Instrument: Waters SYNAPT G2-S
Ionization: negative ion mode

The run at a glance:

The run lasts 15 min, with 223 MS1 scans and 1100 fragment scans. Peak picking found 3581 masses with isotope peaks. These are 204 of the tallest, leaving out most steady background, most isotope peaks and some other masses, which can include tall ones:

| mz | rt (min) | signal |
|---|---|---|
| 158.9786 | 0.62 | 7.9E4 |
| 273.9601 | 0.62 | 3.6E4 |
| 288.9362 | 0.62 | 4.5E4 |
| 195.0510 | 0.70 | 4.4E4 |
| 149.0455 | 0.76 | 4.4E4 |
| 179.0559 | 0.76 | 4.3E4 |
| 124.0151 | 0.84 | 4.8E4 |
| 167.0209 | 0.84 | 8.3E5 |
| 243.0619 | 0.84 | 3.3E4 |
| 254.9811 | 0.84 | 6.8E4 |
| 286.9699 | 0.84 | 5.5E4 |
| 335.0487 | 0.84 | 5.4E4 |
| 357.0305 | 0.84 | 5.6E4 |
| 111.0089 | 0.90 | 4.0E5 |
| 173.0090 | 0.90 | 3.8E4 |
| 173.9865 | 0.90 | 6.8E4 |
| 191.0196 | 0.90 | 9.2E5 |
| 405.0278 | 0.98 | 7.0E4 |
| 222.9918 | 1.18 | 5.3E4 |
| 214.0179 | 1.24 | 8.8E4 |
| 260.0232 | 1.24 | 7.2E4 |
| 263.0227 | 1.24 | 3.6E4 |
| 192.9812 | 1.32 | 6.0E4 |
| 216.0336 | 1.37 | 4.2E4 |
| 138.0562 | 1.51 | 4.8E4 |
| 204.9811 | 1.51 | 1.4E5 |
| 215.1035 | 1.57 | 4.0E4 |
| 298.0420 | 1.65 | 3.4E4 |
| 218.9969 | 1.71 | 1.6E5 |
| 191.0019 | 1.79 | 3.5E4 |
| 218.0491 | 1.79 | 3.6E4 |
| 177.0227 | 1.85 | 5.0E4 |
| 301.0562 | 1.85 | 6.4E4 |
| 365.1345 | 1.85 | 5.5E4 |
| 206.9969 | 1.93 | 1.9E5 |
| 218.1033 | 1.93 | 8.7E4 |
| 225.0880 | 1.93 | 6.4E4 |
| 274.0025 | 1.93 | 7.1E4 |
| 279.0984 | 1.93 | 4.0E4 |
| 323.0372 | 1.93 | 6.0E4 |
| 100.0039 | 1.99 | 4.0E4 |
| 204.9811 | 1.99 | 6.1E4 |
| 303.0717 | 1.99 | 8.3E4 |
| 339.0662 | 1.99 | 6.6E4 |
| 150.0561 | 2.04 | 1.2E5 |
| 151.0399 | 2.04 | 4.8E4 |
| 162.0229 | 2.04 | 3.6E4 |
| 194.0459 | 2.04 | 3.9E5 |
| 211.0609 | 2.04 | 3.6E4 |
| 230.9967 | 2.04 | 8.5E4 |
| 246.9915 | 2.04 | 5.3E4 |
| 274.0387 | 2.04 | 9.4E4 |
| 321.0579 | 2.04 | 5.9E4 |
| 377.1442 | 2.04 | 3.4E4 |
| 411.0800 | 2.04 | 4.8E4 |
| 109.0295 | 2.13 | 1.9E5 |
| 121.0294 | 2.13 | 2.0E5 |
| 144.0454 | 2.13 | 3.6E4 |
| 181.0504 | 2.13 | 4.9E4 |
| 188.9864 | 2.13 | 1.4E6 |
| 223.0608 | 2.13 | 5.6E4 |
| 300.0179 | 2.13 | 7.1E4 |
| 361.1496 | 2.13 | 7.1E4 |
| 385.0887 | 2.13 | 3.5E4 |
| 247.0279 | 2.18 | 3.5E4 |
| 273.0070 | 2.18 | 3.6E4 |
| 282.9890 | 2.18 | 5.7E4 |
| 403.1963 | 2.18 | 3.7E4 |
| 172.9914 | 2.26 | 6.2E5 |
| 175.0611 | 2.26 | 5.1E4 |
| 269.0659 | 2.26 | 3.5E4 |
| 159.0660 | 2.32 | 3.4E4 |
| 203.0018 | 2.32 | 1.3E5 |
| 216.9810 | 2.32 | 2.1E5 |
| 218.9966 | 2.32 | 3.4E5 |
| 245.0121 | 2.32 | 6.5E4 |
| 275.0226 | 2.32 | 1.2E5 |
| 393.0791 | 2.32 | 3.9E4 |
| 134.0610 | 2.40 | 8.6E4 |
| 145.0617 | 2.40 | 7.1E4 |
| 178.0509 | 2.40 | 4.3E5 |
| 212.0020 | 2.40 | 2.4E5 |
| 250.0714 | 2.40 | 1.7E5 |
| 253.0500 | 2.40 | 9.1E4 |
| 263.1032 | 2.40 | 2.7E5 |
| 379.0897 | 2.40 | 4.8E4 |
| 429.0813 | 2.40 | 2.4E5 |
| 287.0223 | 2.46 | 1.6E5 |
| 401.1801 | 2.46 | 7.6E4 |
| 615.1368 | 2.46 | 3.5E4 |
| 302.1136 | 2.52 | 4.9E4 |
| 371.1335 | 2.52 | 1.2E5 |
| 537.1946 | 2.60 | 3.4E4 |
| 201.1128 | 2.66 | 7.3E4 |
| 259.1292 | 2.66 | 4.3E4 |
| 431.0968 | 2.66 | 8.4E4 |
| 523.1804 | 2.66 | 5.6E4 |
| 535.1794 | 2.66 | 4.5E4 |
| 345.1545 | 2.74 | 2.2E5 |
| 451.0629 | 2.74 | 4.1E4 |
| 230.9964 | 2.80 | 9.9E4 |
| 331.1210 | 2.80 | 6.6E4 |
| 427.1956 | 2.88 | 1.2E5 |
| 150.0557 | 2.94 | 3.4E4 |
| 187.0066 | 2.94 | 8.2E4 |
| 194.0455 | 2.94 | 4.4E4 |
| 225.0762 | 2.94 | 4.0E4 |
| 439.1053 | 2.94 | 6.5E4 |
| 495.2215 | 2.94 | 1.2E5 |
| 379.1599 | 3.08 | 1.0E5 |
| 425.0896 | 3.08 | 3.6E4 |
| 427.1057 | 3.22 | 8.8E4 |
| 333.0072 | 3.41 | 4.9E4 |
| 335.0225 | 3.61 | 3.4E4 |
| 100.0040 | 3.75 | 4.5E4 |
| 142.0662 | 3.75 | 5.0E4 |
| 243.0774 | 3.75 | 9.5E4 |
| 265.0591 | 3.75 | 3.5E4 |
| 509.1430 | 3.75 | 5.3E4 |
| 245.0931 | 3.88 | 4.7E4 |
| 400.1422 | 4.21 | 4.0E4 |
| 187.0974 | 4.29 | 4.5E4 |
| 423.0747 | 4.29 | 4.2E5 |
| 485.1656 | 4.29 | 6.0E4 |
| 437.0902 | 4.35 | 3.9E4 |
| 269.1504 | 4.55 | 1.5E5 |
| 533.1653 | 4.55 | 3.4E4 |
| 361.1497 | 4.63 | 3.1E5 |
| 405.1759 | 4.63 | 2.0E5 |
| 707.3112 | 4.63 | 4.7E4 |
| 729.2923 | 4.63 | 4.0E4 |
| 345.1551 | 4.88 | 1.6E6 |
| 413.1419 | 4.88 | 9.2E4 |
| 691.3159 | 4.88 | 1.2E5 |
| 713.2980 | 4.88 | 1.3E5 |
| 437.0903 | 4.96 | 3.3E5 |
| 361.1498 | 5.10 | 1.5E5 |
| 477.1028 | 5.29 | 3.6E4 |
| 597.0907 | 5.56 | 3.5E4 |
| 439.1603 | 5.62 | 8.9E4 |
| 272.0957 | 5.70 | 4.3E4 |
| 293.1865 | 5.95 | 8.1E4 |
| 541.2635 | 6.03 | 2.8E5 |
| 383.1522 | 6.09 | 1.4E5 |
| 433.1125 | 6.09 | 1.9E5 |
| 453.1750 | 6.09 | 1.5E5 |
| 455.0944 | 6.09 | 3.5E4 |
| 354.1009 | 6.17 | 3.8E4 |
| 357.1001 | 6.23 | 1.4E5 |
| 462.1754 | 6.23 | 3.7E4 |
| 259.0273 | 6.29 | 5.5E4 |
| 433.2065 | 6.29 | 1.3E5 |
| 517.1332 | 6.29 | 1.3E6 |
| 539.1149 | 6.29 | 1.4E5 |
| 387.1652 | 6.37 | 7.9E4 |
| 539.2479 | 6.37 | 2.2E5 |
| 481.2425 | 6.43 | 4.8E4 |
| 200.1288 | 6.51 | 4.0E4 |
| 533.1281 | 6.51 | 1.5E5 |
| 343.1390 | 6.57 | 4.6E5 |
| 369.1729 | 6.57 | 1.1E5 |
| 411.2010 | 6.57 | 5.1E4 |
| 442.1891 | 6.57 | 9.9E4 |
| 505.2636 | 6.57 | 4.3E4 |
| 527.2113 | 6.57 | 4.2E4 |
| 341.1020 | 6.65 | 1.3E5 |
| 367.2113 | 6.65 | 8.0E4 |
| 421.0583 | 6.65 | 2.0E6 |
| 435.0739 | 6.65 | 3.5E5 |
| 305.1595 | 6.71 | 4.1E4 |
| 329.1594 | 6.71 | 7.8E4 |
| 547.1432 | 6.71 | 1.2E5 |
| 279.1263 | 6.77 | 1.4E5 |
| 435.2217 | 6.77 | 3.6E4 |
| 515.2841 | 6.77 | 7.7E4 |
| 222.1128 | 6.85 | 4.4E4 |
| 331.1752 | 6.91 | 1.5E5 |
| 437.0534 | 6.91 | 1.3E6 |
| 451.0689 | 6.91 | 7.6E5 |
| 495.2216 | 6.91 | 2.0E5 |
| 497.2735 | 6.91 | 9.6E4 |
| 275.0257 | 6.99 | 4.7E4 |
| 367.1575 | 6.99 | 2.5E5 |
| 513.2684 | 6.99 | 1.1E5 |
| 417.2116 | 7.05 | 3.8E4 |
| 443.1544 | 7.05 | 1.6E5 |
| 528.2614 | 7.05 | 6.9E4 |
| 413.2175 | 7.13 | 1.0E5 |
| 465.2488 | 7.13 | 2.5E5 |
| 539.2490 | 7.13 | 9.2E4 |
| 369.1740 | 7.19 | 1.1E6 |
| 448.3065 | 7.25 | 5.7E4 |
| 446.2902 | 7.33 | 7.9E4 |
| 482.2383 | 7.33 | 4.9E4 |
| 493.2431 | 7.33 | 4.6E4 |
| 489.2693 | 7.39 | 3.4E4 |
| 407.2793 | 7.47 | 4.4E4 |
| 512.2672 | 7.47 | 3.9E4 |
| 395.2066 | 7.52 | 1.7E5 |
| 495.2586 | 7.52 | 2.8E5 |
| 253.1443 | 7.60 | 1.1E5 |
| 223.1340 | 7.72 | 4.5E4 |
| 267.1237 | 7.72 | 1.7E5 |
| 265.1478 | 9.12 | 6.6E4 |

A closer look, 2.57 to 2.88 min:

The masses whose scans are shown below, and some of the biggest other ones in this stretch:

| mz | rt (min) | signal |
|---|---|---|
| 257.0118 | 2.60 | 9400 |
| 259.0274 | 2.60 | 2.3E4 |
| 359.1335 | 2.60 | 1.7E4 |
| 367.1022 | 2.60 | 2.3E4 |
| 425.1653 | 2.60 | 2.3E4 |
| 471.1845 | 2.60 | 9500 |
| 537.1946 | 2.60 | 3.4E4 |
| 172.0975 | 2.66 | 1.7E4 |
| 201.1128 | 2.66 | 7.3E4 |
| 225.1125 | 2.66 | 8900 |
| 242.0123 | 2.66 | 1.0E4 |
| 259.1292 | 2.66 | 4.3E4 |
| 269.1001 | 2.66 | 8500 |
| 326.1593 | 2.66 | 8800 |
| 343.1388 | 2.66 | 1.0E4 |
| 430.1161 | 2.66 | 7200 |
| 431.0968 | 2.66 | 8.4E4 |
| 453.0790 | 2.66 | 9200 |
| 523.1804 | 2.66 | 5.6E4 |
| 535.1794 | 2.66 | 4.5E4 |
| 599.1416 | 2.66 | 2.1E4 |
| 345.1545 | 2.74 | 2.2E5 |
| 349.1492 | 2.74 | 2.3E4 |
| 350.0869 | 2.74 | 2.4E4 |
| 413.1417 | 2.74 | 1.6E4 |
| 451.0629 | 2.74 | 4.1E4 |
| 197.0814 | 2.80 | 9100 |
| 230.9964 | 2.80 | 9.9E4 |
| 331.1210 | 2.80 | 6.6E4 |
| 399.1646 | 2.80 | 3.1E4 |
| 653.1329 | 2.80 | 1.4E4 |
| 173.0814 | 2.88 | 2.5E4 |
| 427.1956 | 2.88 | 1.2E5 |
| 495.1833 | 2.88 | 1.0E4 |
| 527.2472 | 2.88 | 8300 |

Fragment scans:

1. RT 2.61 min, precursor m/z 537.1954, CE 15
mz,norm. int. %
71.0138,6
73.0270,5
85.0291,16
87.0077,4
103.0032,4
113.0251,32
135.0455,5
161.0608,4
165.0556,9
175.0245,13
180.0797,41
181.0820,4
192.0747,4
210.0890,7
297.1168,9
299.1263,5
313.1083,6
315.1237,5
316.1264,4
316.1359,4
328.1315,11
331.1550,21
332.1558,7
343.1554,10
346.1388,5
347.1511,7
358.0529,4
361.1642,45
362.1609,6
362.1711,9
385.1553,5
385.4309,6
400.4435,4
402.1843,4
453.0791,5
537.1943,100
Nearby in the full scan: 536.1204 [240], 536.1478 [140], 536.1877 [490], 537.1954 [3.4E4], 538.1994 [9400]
Tentative composition C26H33O12-. (p = 0.57).
Assigned peaks: 71.0138 C3H3O2- | 85.0291 C4H5O2- | 87.0077 C3H3O3- | 103.0032 C3H3O4- | 113.0251 C5H5O3- | 135.0455 C8H7O2- | 161.0608 C10H9O2- | 165.0556 C9H9O3- | 175.0245 C6H7O6- | 297.1168 C11H21O9- | 313.1083 C18H17O5- | 315.1237 C18H19O5- | 331.1550 C19H23O5- | 343.1554 C20H23O5- | 347.1511 C19H23O6- | 361.1642 C20H25O6- | 537.1943 C26H33O12- (precursor)

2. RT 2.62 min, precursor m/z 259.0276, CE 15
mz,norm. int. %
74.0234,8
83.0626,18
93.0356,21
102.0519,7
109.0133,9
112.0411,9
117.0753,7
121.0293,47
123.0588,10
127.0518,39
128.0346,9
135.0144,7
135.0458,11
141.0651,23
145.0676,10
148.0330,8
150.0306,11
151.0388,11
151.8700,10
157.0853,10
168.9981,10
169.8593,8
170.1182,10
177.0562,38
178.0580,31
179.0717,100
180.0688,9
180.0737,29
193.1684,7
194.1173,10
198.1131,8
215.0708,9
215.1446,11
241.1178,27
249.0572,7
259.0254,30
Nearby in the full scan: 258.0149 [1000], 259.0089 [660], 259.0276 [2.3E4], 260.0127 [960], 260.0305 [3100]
C10H11O6S-; most likely C10H12O6S as [M-H]-. No structure assigned. (p = 0.91). Likely class: Organic sulfuric acids and derivatives. A better scan would help confirm this.
Assigned peaks: 93.0356 C6H5O- | 109.0133 C2H5O5- | 121.0293 C7H5O2- | 135.0458 C8H7O2- | 151.0388 C8H7O3- | 168.9981 C7H5O3S- (loss of C3H6O3) | 177.0562 C10H9O3- (loss of H2O3S) | 179.0717 C10H11O3- (loss of SO3) | 259.0254 C10H11O6S- (precursor)

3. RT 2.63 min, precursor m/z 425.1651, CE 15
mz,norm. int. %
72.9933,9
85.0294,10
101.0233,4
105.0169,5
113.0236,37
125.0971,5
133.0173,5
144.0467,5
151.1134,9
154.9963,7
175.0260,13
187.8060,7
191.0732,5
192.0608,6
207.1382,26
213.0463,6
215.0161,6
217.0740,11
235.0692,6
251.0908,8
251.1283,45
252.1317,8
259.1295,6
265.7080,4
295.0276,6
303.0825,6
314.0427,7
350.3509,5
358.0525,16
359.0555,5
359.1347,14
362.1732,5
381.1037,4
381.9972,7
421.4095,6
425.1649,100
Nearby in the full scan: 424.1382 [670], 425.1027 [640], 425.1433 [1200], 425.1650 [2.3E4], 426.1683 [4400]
Ranked ion formulas (unconfirmed): C22H25N4O3S-, score 0.14. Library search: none.

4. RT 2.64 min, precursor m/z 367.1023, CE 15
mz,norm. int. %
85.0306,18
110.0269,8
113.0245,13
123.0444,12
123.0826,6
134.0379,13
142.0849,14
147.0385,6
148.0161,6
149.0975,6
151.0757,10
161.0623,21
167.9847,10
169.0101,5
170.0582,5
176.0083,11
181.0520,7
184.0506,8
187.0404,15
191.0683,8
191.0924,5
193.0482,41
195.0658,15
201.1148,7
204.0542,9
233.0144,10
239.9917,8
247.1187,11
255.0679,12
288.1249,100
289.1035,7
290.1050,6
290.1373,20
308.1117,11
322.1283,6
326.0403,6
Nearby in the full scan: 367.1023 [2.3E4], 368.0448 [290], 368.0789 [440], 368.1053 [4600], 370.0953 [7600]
Tentative composition C17H19O9-. A better scan would help confirm this. Some main peaks are unassigned, so the spectrum may be mixed.

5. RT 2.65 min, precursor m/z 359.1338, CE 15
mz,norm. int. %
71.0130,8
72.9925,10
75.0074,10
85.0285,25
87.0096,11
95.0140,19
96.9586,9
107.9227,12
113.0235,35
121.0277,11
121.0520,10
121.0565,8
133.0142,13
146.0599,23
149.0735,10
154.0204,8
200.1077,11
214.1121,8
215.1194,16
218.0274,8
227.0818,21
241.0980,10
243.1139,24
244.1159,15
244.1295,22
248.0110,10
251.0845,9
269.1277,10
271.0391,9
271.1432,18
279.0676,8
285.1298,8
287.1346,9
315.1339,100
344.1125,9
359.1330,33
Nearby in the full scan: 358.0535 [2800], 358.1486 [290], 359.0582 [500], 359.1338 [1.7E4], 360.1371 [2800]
Tentative composition C16H23O9-. This ion alone may not settle the call. Some main peaks are unassigned, so the spectrum may be mixed.

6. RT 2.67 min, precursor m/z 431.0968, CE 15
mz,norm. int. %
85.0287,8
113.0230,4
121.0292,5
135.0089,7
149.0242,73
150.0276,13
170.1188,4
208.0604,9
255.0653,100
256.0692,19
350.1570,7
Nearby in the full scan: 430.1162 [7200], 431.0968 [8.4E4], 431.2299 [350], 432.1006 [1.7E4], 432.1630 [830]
C21H19O10-; most likely C21H20O10 as [M-H]-. No structure assigned. (p = 0.97).
Assigned peaks: 85.0287 C4H5O2- | 121.0292 C7H5O2- | 149.0242 C8H5O3- | 255.0653 C15H11O4-

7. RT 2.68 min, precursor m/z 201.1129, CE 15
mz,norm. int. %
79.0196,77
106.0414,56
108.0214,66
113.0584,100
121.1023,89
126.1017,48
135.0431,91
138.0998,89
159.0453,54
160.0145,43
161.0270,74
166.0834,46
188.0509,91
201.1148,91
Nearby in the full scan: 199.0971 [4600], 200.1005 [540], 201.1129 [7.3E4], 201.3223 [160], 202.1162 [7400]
The ion is C10H17O4-. A better scan would help confirm this. Some main peaks are unassigned, so the spectrum may be mixed.

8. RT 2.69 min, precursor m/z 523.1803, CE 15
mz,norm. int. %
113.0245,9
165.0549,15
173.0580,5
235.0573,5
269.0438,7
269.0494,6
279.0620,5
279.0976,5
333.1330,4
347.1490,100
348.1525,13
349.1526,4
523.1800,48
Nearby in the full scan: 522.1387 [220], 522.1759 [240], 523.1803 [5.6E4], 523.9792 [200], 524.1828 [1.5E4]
Precursor loses C6H8O6 to 347.1490. Formula: undetermined. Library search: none.

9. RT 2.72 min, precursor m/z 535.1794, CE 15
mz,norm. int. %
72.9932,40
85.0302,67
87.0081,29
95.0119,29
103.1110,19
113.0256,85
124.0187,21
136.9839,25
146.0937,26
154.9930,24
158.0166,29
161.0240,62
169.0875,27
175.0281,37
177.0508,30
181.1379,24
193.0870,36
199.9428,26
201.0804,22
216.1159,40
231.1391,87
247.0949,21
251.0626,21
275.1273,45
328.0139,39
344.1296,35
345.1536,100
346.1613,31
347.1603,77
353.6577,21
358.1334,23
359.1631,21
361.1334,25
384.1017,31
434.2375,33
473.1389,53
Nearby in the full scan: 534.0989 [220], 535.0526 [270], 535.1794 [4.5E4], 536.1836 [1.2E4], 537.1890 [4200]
Formula: undetermined. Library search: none.

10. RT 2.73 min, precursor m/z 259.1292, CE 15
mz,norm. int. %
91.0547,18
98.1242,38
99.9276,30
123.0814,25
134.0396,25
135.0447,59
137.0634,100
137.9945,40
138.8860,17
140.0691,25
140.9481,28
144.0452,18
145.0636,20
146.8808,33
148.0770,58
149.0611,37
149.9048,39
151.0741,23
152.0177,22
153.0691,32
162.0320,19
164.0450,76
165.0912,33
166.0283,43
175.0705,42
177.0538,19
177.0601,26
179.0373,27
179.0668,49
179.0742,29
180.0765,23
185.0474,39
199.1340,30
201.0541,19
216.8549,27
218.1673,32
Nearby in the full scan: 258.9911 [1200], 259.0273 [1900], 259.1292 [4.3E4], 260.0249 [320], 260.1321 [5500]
Tentative composition C11H19N2O5-. A better scan would help confirm this. Some main peaks are unassigned, so the spectrum may be mixed.

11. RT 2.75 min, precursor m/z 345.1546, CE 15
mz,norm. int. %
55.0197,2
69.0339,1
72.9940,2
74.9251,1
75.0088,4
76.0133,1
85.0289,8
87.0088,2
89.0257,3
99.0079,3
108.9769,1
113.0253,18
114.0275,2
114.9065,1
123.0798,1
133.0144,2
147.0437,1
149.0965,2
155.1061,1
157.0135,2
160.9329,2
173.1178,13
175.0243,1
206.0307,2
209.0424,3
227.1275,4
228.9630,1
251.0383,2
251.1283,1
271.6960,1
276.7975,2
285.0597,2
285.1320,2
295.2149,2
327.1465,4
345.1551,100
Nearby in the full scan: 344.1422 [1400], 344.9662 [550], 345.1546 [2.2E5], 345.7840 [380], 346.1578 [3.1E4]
Tentative composition C16H25O8-. (p = 0.81).
Assigned peaks: 55.0197 C3H3O- | 69.0339 C4H5O- | 72.9940 C2HO3- | 75.0088 C2H3O3- | 85.0289 C4H5O2- | 87.0088 C3H3O3- | 89.0257 C3H5O3- | 99.0079 C4H3O3- | 113.0253 C5H5O3- | 133.0144 C4H5O5- | 149.0965 C10H13O- | 157.0135 C6H5O5- | 173.1178 C9H17O3- | 175.0243 C6H7O6- | 227.1275 C12H19O4- | 251.1283 C14H19O4- (loss of C2H6O4) | 327.1465 C16H23O7- (loss of H2O) | 345.1551 C16H25O8- (precursor)

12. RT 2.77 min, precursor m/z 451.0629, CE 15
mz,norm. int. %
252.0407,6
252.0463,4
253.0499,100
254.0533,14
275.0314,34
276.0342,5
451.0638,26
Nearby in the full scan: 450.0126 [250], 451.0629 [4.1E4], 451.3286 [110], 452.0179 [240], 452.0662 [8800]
Tentatively O=C(O)C1OC(Oc2cc(O)c3c(=O)cc(-c4ccccc4)oc3c2)C(O)C(O)C1O or a related isomer (C21H18O10, [M+Na-2H]-). This ion alone may not settle the call. (p = 0.57).
Assigned peaks: 275.0314 C15H8NaO4- | 451.0638 C21H16NaO10- (precursor)

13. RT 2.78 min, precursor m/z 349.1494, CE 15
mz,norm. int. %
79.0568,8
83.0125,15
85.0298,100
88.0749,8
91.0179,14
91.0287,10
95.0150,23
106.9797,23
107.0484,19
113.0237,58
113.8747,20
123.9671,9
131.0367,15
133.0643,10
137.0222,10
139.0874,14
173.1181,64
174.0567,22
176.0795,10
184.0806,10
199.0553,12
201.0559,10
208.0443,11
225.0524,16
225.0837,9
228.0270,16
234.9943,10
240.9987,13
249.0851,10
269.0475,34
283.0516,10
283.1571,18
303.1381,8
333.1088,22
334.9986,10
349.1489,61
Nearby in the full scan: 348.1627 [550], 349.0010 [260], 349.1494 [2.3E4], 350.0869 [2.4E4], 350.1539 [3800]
Tentative composition C15H25O9-.

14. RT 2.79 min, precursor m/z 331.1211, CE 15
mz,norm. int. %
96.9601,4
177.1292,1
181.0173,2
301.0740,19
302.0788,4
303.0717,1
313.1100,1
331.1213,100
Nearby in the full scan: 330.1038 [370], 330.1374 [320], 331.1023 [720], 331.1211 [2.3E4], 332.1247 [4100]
Tentative composition C15H23O6S-. (p = 0.69).
Assigned peaks: 96.9601 HO4S- | 177.1292 C12H17O- | 181.0173 C5H9O5S- | 301.0740 C13H17O6S- (loss of C2H6) | 313.1100 C15H21O5S- (loss of H2O) | 331.1213 C15H23O6S- (precursor)

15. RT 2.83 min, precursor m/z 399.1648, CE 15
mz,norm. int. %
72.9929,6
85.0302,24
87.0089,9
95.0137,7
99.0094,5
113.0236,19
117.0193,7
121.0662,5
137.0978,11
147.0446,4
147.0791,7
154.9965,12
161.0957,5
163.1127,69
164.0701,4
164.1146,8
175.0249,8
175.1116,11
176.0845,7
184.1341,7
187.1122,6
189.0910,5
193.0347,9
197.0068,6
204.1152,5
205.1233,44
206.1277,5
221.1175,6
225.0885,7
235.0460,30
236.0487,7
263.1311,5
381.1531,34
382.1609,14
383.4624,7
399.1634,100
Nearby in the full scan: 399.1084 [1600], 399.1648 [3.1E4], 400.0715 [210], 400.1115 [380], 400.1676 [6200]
Tentative composition C19H27O9-. (p = 0.78).
Assigned peaks: 72.9929 C2HO3- | 85.0302 C4H5O2- | 87.0089 C3H3O3- | 95.0137 C5H3O2- | 99.0094 C4H3O3- | 113.0236 C5H5O3- | 117.0193 C4H5O4- | 121.0662 C8H9O- | 137.0978 C9H13O- | 147.0446 C9H7O2- | 163.1127 C11H15O- | 175.0249 C6H7O6- | 175.1116 C12H15O- | 187.1122 C13H15O- | 189.0910 C12H13O2- | 193.0347 C6H9O7- | 205.1233 C13H17O2- | 221.1175 C13H17O3- | 235.0460 C8H11O8- | 263.1311 C15H19O4- | 381.1531 C19H25O8- (loss of H2O) | 399.1634 C19H27O9- (precursor)

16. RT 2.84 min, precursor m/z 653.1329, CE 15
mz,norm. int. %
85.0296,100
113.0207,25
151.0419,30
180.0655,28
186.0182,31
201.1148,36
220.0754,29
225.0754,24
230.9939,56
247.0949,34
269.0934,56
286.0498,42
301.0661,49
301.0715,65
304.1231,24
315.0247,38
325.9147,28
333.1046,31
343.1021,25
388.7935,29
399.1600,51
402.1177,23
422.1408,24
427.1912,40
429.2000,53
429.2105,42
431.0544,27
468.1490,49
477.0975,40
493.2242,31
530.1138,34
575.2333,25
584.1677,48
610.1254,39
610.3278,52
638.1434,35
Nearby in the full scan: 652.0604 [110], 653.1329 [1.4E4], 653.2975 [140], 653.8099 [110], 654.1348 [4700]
Tentative composition C28H29O18-. A better scan would help confirm this.

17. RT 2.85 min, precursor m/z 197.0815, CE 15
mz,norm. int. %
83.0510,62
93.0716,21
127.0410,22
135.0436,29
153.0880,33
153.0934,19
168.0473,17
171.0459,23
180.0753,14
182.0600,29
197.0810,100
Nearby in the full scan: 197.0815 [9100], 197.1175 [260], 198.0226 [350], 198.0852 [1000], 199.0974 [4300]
Tentative composition C10H13O4-. (p = 0.88).
Candidates for C10H14O4 [M-H]-, with the chance of each: 2-(3-hydroxypropyl)-5-methyl-4-oxohexa-2,5-dienoic acid, C=C(C)C(=O)C=C(CCCO)C(=O)O: 0.10 | none of these: 0.90
Assigned peaks: 83.0510 C5H7O- | 93.0716 C7H9- | 127.0410 C6H7O3- (loss of C4H6O) | 153.0934 C9H13O2- (loss of CO2) | 197.0810 C10H13O4- (precursor)

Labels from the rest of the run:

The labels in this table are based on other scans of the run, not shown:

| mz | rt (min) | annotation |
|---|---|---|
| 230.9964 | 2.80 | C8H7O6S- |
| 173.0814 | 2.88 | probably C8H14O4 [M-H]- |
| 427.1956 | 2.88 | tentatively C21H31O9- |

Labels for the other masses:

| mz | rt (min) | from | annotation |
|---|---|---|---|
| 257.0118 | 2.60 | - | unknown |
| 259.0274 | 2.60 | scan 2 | probably C10H12O6S [M-H]- |
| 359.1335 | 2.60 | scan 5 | tentatively C16H23O9- (the spectrum may be mixed) |
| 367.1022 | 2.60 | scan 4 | tentatively C17H19O9- (the spectrum may be mixed) |
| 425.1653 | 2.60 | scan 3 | unknown |
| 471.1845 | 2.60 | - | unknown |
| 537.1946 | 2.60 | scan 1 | tentatively C26H33O12- |
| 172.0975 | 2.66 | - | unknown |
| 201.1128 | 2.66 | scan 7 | probably C10H17O4- (the spectrum may be mixed) |
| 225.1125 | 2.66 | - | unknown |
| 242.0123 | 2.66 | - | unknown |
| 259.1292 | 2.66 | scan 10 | tentatively C11H19N2O5- (the spectrum may be mixed) |
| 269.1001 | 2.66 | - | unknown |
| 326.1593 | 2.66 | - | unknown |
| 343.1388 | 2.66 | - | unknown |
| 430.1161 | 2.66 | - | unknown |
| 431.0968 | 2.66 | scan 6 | probably C21H20O10 [M-H]- |
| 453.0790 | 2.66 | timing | probably [M+Na-2H]- of the molecule that gives 431.0968 (C21H20O10) |
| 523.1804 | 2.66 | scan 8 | unknown |
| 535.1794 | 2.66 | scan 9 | unknown |
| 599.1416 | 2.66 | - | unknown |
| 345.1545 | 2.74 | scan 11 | tentatively C16H25O8- |
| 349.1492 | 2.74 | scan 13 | tentatively C15H25O9- |
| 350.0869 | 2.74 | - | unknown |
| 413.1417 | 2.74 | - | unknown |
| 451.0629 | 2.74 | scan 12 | tentatively O=C(O)C1OC(Oc2cc(O)c3c(=O)cc(-c4ccccc4)oc3c2)C(O)C(O)C1O or an isomer, C21H18O10 [M+Na-2H]- |
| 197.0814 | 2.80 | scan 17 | tentatively C10H13O4- |
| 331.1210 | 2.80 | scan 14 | tentatively C15H23O6S- |
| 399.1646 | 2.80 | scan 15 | tentatively C19H27O9- |
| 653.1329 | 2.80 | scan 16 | tentatively C28H29O18- |
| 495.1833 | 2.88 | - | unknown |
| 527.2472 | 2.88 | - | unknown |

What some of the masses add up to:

- At 2.66 min, 2 masses probably come from one molecule, C21H20O10: 431.0968 [M-H]- and 453.0790 [M+Na-2H]-.